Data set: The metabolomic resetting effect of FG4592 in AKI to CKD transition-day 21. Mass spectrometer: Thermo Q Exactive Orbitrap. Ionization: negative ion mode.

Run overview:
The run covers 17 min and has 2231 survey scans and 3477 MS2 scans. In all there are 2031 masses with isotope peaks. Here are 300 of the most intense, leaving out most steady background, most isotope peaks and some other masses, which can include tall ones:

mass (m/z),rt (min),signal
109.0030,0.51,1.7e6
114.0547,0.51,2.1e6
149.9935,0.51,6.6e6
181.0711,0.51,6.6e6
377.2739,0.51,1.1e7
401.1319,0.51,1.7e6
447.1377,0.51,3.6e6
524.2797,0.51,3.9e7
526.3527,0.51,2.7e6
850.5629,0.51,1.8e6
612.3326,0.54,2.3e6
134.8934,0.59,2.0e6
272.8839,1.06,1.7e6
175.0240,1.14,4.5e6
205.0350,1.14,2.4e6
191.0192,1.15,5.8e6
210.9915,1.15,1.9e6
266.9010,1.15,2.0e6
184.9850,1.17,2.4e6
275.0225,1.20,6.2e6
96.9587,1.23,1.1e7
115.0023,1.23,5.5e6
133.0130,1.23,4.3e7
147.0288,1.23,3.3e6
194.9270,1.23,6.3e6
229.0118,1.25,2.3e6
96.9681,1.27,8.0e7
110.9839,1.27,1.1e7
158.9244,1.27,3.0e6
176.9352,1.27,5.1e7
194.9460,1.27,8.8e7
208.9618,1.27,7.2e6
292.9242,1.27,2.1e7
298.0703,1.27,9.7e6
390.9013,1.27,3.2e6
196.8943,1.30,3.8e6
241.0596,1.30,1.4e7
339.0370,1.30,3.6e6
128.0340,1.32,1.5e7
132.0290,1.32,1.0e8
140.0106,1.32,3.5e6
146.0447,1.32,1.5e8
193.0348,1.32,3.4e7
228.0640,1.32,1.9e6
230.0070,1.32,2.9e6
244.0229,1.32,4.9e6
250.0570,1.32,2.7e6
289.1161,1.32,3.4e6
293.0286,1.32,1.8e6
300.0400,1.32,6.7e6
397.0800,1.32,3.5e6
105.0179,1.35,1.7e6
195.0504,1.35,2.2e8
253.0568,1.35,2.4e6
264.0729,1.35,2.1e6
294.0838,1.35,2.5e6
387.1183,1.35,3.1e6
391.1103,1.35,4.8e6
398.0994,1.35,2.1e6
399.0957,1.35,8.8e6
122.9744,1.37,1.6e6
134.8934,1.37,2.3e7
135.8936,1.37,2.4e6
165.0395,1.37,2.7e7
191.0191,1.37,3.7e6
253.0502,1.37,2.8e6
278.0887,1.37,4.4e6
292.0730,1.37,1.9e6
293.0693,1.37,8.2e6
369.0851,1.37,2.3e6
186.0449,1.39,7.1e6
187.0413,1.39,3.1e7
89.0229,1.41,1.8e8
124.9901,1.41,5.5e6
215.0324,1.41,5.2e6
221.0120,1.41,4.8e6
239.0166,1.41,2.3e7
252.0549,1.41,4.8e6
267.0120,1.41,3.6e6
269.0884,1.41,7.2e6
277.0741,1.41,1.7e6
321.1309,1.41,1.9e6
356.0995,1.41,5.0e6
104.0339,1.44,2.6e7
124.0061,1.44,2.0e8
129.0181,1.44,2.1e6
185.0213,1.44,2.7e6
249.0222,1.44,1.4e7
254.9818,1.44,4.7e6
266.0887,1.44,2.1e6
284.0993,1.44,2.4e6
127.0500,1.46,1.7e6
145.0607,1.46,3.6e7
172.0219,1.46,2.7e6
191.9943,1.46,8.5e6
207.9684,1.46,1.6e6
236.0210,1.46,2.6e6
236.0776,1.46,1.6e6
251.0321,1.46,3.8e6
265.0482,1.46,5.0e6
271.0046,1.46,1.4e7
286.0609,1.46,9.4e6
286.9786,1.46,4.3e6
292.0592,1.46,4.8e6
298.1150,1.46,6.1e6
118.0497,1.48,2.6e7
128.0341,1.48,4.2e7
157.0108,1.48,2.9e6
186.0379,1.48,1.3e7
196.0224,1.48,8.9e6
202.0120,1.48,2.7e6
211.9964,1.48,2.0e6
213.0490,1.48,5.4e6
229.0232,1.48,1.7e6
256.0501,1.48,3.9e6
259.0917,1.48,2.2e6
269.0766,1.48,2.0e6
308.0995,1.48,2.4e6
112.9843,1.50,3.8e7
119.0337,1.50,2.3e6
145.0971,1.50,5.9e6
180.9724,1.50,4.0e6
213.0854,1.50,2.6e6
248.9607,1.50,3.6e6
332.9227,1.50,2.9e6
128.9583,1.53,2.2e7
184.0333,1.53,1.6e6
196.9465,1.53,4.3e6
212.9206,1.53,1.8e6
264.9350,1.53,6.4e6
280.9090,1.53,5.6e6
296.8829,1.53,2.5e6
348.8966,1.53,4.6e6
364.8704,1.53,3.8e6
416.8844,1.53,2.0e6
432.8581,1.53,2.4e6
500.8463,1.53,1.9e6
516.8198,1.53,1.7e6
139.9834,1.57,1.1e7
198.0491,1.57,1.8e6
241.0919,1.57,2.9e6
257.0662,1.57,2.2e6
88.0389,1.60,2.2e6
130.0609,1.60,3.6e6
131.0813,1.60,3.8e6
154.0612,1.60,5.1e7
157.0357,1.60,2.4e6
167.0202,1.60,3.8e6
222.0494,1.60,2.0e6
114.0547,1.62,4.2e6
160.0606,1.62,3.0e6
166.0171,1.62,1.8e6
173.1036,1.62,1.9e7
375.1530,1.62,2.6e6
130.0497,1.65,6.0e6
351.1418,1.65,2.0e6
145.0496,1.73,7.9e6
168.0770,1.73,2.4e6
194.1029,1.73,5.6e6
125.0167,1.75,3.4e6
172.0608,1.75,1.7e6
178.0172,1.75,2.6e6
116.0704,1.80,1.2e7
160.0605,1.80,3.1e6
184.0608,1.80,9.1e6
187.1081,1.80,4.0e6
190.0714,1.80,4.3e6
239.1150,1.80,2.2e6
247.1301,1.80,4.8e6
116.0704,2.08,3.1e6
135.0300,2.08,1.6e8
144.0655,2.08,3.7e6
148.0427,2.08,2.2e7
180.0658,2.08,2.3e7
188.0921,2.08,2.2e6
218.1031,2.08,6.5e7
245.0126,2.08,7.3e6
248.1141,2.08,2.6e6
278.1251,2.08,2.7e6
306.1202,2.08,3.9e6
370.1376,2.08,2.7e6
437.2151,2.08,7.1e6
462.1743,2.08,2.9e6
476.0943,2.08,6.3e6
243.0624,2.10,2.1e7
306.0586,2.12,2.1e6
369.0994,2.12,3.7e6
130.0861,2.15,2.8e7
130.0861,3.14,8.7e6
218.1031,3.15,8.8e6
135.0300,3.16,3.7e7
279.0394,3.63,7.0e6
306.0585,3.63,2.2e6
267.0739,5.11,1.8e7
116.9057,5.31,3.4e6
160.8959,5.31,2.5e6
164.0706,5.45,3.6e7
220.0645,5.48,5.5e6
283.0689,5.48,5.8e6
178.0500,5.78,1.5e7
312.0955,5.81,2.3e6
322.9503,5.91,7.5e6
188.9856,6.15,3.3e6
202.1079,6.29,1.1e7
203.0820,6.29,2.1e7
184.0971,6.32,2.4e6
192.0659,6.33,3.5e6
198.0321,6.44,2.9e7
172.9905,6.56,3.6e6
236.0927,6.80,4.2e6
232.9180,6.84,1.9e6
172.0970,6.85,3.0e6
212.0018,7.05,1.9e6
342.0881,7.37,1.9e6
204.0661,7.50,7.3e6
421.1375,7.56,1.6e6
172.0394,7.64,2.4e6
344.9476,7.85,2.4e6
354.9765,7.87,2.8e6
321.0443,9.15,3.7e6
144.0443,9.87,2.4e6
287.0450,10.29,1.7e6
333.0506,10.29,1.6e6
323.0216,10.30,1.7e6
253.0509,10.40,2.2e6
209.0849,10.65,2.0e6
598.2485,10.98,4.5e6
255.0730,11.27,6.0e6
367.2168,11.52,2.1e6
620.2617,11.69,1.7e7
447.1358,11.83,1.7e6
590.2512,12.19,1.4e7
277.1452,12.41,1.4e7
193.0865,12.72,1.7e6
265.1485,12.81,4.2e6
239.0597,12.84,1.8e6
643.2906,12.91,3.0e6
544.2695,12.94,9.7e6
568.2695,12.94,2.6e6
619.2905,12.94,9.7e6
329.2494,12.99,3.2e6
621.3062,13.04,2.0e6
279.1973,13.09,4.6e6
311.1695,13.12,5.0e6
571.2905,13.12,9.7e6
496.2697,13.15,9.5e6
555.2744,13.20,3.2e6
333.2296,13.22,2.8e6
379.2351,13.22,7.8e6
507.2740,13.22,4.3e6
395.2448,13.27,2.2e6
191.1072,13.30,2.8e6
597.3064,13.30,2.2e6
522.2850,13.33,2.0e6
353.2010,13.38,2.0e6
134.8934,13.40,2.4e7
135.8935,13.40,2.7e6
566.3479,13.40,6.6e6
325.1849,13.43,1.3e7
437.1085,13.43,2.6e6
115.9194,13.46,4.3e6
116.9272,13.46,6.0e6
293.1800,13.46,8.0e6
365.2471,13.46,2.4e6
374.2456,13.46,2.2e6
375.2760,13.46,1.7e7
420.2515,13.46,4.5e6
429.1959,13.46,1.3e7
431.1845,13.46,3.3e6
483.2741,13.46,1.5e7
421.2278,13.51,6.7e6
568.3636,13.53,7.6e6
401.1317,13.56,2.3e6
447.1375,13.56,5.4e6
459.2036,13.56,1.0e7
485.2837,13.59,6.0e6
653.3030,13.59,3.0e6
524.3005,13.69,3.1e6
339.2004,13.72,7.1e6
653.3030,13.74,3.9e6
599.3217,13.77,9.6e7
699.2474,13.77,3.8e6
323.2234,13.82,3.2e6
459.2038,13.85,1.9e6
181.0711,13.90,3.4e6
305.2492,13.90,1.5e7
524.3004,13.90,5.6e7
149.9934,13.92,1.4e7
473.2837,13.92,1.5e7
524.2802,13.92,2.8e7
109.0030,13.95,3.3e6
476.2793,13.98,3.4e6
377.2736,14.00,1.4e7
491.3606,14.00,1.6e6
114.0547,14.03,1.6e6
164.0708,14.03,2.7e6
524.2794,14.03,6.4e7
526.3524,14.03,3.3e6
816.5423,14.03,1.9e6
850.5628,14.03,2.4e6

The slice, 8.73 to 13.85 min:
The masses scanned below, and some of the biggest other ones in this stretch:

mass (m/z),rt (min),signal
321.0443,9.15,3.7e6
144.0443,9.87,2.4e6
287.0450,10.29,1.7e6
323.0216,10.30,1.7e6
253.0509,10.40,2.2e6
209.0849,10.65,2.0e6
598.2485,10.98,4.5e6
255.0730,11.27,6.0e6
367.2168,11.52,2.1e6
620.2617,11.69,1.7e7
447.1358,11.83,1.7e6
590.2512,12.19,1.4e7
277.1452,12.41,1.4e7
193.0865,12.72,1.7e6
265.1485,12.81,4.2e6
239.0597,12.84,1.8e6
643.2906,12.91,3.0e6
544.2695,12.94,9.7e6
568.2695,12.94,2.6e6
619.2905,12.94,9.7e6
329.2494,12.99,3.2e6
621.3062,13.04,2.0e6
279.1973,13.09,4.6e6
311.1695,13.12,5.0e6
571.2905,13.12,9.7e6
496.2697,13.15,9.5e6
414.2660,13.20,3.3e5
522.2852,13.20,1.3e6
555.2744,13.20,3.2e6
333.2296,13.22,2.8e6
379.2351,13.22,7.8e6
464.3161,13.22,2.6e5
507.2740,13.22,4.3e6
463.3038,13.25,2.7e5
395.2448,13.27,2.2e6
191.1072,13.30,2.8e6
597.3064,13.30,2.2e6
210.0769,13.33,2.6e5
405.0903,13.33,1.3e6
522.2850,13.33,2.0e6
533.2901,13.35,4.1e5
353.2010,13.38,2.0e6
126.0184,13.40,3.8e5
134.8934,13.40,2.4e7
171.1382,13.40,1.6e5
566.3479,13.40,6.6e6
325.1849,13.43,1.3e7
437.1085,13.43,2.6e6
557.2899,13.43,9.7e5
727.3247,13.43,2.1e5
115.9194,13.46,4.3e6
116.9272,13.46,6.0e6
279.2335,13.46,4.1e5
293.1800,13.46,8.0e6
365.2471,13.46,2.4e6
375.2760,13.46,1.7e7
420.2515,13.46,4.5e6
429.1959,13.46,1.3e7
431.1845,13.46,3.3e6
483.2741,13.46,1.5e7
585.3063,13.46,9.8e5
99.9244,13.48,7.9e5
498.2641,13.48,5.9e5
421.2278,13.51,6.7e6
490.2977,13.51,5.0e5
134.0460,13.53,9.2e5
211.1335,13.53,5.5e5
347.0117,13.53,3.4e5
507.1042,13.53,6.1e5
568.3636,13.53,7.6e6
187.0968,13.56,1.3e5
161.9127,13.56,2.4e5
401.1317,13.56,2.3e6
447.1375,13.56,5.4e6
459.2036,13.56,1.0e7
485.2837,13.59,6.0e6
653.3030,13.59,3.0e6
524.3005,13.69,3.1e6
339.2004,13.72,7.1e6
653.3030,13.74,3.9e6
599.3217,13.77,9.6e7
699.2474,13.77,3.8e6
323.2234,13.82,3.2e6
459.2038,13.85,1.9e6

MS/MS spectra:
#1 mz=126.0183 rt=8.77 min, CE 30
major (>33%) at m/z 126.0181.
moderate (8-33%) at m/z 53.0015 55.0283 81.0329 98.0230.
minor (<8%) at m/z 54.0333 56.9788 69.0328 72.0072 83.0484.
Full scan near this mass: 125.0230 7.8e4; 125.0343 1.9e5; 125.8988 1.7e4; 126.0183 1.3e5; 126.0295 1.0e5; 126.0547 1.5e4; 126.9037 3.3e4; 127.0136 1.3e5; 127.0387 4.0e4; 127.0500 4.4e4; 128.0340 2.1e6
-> Likely formula C5H5NO3 ([M-H]-, ion C5H4NO3-). The spectrum may be mixed.
Annotated peaks: 126.0181 C5H4NO3- (precursor); 98.0230 C4H4NO2- loss of CO; 72.0072 C2H2NO2- loss of C3H2O; 54.0333 C3H4N- loss of C2O3; 53.0015 C3HO- loss of C2H3NO2

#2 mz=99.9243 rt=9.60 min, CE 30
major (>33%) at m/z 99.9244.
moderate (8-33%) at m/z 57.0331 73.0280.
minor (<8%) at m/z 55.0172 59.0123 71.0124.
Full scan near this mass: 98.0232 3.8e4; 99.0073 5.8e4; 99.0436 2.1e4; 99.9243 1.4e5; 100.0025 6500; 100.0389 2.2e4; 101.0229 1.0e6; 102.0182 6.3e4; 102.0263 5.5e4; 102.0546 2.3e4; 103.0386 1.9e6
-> Unknown.

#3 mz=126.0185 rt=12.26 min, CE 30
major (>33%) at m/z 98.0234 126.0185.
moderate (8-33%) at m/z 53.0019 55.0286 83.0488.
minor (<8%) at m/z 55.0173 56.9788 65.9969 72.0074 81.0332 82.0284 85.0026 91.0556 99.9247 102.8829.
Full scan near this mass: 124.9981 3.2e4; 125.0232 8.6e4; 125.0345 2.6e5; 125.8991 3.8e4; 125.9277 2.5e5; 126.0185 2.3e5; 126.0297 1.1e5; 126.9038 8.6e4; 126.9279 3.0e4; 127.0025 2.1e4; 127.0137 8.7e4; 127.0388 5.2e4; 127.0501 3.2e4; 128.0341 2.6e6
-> Likely formula C5H5NO3 ([M-H]-, ion C5H4NO3-). The spectrum may be mixed.
Annotated peaks: 126.0185 C5H4NO3- (precursor); 98.0234 C4H4NO2- loss of CO; 82.0284 C4H4NO- loss of CO2; 72.0074 C2H2NO2- loss of C3H2O; 65.9969 C3NO- loss of C2H4O2; 55.0173 C3H3O- loss of C2HNO2; 53.0019 C3HO- loss of C2H3NO2

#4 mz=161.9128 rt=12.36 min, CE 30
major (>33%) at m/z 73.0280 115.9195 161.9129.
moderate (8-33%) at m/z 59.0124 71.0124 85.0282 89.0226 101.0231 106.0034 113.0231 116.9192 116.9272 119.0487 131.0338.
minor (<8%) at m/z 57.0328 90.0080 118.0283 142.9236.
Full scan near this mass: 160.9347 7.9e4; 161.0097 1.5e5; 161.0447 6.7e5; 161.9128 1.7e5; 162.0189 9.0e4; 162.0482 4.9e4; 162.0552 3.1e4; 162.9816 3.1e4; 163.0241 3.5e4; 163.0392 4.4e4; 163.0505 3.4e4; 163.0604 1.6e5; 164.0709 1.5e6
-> Unknown. The spectrum may be mixed.

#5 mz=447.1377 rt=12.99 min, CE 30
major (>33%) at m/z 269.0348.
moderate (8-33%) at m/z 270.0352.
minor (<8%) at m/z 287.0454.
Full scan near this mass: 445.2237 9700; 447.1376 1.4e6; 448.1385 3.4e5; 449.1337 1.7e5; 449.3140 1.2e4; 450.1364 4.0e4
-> Ranked ion formulas (unconfirmed): C25H23N2O4S-, score 0.27; C22H27N2O4S2-, score 0.15.

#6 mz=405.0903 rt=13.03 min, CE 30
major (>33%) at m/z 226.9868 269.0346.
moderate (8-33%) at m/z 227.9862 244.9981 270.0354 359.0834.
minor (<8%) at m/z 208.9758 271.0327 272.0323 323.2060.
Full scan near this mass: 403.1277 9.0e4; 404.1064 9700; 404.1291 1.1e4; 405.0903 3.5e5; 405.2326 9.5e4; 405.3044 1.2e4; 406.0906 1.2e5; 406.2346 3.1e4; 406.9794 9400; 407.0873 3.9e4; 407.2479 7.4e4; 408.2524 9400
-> Ranked ion formulas (unconfirmed): C19H15F2N2O6-, score 0.08.

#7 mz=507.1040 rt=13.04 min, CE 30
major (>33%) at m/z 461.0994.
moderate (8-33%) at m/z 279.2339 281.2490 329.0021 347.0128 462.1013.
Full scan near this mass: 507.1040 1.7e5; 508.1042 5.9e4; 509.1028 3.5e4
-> Mass differences fit CH2O2 to 461.0994. Ranked ion formulas (unconfirmed): C25H19N2O10-, score 0.21; C22H23N2O10S-, score 0.13.

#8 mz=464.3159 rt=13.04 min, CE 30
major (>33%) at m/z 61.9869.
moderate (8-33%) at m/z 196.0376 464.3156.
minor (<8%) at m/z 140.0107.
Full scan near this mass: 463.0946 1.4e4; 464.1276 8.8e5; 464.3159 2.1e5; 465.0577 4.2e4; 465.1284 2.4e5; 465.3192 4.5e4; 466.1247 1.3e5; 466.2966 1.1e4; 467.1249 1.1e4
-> Tentative composition C23H47NO6P-. The spectrum may be mixed.
Annotated peaks: 464.3156 C23H47NO6P- (precursor); 140.0107 C2H7NO4P-

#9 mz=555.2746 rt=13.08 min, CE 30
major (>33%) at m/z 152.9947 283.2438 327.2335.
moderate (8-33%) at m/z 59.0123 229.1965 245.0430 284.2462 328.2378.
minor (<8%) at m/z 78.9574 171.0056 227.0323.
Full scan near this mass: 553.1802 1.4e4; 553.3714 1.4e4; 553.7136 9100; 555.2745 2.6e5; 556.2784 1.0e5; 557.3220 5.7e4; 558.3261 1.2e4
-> Tentatively the lipid LPG 22:6 (C28H45O9P, [M-H]-).

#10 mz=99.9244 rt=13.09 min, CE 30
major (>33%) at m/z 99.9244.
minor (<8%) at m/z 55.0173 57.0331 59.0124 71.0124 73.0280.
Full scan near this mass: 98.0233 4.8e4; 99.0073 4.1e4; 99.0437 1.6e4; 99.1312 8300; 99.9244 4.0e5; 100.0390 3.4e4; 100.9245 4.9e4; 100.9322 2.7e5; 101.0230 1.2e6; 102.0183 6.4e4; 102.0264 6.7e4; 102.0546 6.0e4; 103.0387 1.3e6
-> No annotation.

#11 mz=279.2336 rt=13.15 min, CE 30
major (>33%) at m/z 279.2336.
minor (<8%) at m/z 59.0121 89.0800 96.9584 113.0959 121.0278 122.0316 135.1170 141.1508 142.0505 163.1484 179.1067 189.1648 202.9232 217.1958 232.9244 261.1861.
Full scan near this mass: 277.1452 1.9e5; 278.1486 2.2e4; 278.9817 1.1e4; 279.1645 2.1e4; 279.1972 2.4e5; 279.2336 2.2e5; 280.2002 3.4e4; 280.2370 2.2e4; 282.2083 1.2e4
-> Ranked ion formulas (unconfirmed): C18H31O2-, score 0.60. Top candidate: [M-H]- of C18H32O2. Under C18H31O2-: peaks explained: 217.1958 C16H25-, 189.1648 C14H21-, 179.1067 C11H15O2-, 163.1484 C12H19-, 135.1170 C10H15-, 113.0959 C7H13O-, 59.0121 C2H3O2-. The spectrum may be mixed.

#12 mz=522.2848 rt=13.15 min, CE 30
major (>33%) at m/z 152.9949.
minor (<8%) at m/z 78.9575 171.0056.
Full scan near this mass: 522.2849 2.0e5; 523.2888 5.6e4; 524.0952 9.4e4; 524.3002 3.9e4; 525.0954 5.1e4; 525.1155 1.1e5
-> Lipid LPS 18:1 (C24H46NO9P, [M-H]-); chains and positions are not fixed.
Annotated peaks: 152.9949 C3H6O5P-; 78.9575 O3P-

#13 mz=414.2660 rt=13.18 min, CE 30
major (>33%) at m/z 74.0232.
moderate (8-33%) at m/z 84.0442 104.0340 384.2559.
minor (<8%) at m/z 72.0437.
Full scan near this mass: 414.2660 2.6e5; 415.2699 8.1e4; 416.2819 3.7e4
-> Probably FA 22:6 amide of serine, C25H37NO4, as [M-H]-.
Annotated peaks: 104.0340 C3H6NO3-; 84.0442 C4H6NO-; 74.0232 C2H4NO2-; 72.0437 C3H6NO-

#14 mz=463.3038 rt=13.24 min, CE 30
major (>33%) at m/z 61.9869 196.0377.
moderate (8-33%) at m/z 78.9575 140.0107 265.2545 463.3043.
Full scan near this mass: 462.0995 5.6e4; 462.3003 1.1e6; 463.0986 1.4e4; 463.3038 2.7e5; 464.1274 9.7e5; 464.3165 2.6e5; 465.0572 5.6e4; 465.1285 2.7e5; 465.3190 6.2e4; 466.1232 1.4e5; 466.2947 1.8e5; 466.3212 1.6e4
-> Tentative composition C23H45NO6P-. The selected precursor is its M+1 isotope peak.

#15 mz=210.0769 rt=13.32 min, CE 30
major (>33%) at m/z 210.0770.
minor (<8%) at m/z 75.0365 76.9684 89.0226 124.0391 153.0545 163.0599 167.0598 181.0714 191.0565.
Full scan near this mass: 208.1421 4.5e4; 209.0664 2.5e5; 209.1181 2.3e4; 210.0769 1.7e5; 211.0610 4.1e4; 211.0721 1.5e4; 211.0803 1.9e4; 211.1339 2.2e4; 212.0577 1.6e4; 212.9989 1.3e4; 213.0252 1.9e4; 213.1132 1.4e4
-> Composition C10H12NO4-; not identified further. Class: Carboxylic acids and derivatives. This ion alone may not settle the call.
Annotated peaks: 210.0770 C10H12NO4- (precursor); 153.0545 C8H9O3- loss of C2H3NO; 124.0391 C6H6NO2- loss of C4H6O2; 89.0226 C3H5O3-

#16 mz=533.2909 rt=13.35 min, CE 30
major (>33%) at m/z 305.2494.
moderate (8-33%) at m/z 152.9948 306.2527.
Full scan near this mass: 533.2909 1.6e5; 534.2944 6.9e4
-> Tentative composition C26H46O9P-.

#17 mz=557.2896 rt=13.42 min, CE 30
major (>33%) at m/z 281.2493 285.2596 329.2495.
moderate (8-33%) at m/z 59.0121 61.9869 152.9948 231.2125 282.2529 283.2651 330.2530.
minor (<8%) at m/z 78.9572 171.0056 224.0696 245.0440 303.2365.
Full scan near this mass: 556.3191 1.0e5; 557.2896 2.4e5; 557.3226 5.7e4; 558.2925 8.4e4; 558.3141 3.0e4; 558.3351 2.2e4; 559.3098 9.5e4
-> [M-H]- of LPG 22:5, C28H47O9P (rule-based lipid annotation). The chain is known only by its carbons and double bonds.
Annotated peaks: 245.0440 C13H9O5-; 152.9948 C3H6O5P-; 78.9572 O3P-; 59.0121 C2H3O2-

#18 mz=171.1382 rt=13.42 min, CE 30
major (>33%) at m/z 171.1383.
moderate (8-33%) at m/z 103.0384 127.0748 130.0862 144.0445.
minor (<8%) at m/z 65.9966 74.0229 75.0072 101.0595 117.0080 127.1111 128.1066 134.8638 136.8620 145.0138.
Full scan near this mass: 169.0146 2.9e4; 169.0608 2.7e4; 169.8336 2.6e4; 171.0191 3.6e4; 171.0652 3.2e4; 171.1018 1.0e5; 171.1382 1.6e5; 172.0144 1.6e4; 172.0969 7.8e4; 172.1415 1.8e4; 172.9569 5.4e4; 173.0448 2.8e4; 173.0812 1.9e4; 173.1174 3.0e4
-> Tentative composition C10H19O2-. The spectrum may be mixed.

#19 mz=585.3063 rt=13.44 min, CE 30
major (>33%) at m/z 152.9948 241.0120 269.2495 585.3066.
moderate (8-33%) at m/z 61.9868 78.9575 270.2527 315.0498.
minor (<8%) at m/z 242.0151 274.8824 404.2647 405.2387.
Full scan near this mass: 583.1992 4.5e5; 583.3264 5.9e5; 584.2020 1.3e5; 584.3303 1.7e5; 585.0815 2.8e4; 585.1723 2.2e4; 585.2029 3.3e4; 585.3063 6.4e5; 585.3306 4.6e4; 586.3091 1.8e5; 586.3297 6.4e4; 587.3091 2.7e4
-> Composition C26H50O12P-; not identified further.

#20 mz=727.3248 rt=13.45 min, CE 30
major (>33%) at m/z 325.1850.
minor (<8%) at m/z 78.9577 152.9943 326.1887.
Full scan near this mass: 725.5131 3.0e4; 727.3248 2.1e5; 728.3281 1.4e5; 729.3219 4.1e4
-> Ranked ion formulas (unconfirmed): C44H47ClF3N2O2-, score 0.22.

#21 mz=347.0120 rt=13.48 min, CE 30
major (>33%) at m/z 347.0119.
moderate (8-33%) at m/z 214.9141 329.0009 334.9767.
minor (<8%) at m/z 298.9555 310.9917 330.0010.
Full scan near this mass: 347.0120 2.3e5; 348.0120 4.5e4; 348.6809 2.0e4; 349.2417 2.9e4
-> Mass differences fit H2O to 329.0009, 2 H2O to 310.9917.

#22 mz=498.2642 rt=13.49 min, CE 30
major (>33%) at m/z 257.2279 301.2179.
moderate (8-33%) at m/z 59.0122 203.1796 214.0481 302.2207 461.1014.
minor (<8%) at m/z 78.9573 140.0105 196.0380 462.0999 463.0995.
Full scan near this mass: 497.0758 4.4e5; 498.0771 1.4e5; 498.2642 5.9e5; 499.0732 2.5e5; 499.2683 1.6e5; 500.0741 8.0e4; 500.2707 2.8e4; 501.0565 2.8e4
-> Probably LPE 20:5, C25H42NO7P, as [M-H]-.
Annotated peaks: 203.1796 C15H23-; 140.0105 C2H7NO4P-; 78.9573 O3P-; 59.0122 C2H3O2-

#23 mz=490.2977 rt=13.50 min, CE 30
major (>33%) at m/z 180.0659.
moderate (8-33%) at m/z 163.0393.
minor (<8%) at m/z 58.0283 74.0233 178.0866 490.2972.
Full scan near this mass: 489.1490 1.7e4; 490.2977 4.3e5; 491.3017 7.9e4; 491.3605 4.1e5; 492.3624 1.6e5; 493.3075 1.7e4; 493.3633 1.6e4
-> Likely formula C31H41NO4 ([M-H]-, ion C31H40NO4-).
Annotated peaks: 490.2972 C31H40NO4- (precursor); 180.0659 C9H10NO3-; 178.0866 C10H12NO2-; 163.0393 C9H7O3-; 74.0233 C2H4NO2-; 58.0283 C2H4NO-

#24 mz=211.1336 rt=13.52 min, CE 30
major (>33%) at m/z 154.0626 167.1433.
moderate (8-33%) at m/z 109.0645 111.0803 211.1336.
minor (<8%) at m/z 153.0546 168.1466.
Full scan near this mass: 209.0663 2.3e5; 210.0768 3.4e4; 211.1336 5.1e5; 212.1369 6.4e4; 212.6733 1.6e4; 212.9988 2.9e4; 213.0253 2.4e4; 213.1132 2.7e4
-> Likely formula C12H20O3 ([M-H]-, ion C12H19O3-).
Annotated peaks: 211.1336 C12H19O3- (precursor); 167.1433 C11H19O- loss of CO2; 153.0546 C8H9O3- loss of C4H10; 111.0803 C7H11O-; 109.0645 C7H9O-
Chance of each structure for C12H20O3 [M-H]-: 2-tert-butyl-5,5-dimethyl-4-oxohex-2-enoic acid, CC(C)(C)C(=O)C=C(C(=O)O)C(C)(C)C: 6%; 3,3-bis(2-methylpropyl)oxolane-2,5-dione, CC(C)CC1(CC(C)C)CC(=O)OC1=O: 6%; 3,5-ditert-butyl-5-hydroxyfuran-2-one, CC(C)(C)C1=CC(O)(C(C)(C)C)OC1=O: 6%; 3,4-ditert-butyloxolane-2,5-dione, CC(C)(C)C1C(=O)OC(=O)C1C(C)(C)C: 3%; none of these: 79%

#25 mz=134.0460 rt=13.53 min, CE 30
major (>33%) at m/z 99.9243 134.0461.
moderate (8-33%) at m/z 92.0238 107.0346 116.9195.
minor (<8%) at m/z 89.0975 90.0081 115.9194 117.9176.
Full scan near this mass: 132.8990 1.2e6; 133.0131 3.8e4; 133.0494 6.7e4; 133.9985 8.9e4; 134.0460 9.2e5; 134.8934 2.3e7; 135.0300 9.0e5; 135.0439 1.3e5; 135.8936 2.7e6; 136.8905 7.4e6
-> Composition C5H4N5-; not identified further.

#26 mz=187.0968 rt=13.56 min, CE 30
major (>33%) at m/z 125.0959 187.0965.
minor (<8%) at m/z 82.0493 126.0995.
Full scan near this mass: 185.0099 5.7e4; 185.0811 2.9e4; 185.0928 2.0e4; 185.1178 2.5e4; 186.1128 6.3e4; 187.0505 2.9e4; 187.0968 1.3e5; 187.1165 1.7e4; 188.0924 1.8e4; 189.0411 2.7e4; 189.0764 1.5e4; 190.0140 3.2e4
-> Tentatively Azelaic acid, O=C(O)CCCCCCCC(=O)O or a related isomer (C9H16O4, [M-H]-). Class: Fatty Acyls.
Annotated peaks: 187.0965 C9H15O4- (precursor); 125.0959 C8H13O- loss of CH2O3
Chance of each structure for C9H16O4 [M-H]-: Azelaic acid, O=C(O)CCCCCCCC(=O)O: 26%; 3-ethylheptanedioic acid, CCC(CCCC(=O)O)CC(=O)O: 6%; 3,4-dimethylheptanedioic acid, CC(CCC(=O)O)C(C)CC(=O)O: 5%; none of these: 63%

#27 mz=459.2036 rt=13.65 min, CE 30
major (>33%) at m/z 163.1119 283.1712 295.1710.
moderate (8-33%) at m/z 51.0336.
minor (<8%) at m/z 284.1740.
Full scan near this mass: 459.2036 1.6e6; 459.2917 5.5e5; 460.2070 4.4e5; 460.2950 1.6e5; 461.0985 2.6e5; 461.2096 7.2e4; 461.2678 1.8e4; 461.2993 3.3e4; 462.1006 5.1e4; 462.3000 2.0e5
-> Mass differences fit C6H8O6 to 283.1712. Ranked ion formulas (unconfirmed): C25H31O8-, score 0.27; C22H35O8S-, score 0.15.

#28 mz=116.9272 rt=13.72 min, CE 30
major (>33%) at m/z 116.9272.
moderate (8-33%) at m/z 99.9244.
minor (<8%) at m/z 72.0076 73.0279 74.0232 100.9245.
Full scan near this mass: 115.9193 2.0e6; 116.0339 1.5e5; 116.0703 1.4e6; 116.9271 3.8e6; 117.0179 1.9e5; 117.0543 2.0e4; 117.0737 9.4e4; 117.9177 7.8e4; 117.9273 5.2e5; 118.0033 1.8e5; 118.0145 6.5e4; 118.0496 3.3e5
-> No confident match or formula.

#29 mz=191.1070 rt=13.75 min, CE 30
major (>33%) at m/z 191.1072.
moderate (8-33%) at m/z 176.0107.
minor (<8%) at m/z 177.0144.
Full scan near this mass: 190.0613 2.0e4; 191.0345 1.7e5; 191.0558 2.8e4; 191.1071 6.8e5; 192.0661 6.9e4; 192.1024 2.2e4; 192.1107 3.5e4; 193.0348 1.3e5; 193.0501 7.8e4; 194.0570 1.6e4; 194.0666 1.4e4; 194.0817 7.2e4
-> Tentative composition C12H15O2-.

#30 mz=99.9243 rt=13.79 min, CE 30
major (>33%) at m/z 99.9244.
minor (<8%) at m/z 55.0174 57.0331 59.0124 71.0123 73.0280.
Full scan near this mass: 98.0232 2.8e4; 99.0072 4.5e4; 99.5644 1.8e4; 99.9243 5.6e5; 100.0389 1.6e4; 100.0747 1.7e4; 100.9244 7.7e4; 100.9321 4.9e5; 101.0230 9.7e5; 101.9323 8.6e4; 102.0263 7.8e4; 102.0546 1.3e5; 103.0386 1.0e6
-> No confident match or formula.

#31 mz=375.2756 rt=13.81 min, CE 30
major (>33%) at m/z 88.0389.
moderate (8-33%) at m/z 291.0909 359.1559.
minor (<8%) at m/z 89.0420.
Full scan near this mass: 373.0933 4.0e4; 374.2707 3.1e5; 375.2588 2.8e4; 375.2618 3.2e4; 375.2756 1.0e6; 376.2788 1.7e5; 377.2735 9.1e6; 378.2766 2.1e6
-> Small ions: 88.0389 C3H6NO2-. Ranked ion formulas (unconfirmed): C20H40ClN2O2-, score 0.09.

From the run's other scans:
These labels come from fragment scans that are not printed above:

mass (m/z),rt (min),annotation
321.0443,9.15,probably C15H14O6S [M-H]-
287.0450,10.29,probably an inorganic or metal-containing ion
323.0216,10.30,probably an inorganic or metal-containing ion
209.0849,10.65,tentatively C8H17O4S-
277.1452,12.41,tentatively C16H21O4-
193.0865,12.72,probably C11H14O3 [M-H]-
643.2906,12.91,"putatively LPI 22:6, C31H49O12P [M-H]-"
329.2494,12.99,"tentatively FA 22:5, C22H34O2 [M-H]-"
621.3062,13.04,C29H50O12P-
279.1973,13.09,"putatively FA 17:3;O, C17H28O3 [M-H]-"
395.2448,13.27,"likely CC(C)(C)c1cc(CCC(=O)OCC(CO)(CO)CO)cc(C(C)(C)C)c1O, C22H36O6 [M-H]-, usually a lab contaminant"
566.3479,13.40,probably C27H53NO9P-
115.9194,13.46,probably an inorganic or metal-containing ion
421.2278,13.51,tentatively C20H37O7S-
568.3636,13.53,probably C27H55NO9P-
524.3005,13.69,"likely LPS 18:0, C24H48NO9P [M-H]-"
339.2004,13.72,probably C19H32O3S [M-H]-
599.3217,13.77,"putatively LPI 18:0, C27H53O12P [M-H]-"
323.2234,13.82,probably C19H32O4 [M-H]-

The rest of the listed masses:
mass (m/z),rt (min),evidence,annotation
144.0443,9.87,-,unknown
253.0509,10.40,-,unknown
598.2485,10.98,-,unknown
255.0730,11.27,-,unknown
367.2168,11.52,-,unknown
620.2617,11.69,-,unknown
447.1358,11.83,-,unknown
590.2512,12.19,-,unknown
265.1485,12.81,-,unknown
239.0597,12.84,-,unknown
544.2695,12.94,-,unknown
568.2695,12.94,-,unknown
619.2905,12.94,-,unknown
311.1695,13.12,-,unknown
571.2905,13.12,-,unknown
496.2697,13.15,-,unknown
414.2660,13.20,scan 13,"likely FA 22:6 amide of serine, C25H37NO4 [M-H]-"
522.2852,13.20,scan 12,"LPS 18:1, C24H46NO9P [M-H]-"
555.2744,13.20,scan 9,"tentatively LPG 22:6, C28H45O9P [M-H]-"
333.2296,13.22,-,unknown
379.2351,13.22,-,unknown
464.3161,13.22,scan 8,tentatively C23H47NO6P- (the spectrum may be mixed)
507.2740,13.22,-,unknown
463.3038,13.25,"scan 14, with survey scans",probably an isotope peak of 462.3004
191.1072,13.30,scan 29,tentatively C12H15O2-
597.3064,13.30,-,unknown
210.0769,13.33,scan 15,probably C10H12NO4-
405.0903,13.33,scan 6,unknown
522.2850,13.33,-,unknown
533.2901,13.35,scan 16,tentatively C26H46O9P-
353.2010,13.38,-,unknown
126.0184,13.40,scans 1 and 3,probably C5H5NO3 [M-H]- (the spectrum may be mixed)
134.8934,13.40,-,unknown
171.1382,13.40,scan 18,tentatively C10H19O2- (the spectrum may be mixed)
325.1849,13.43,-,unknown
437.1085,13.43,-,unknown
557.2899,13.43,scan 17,"LPG 22:5, C28H47O9P [M-H]-"
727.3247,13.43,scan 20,unknown
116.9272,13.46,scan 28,unknown
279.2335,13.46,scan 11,unknown
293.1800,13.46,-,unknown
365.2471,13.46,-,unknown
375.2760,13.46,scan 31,unknown
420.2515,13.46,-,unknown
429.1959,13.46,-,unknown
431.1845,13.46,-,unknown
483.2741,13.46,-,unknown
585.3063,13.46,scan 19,probably C26H50O12P-
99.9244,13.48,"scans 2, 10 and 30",unknown
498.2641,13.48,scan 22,"likely LPE 20:5, C25H42NO7P [M-H]-"
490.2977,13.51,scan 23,probably C31H41NO4 [M-H]-
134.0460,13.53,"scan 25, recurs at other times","probably C5H4N5- (perhaps background, or a peak's tail)"
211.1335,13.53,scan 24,probably C12H20O3 [M-H]-
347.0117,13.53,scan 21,unknown
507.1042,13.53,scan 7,unknown
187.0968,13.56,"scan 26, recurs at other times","tentatively Azelaic acid or an isomer, C9H16O4 [M-H]- (perhaps background, or a peak's tail)"
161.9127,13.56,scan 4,unknown
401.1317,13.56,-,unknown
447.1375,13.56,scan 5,unknown
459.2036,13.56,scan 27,unknown
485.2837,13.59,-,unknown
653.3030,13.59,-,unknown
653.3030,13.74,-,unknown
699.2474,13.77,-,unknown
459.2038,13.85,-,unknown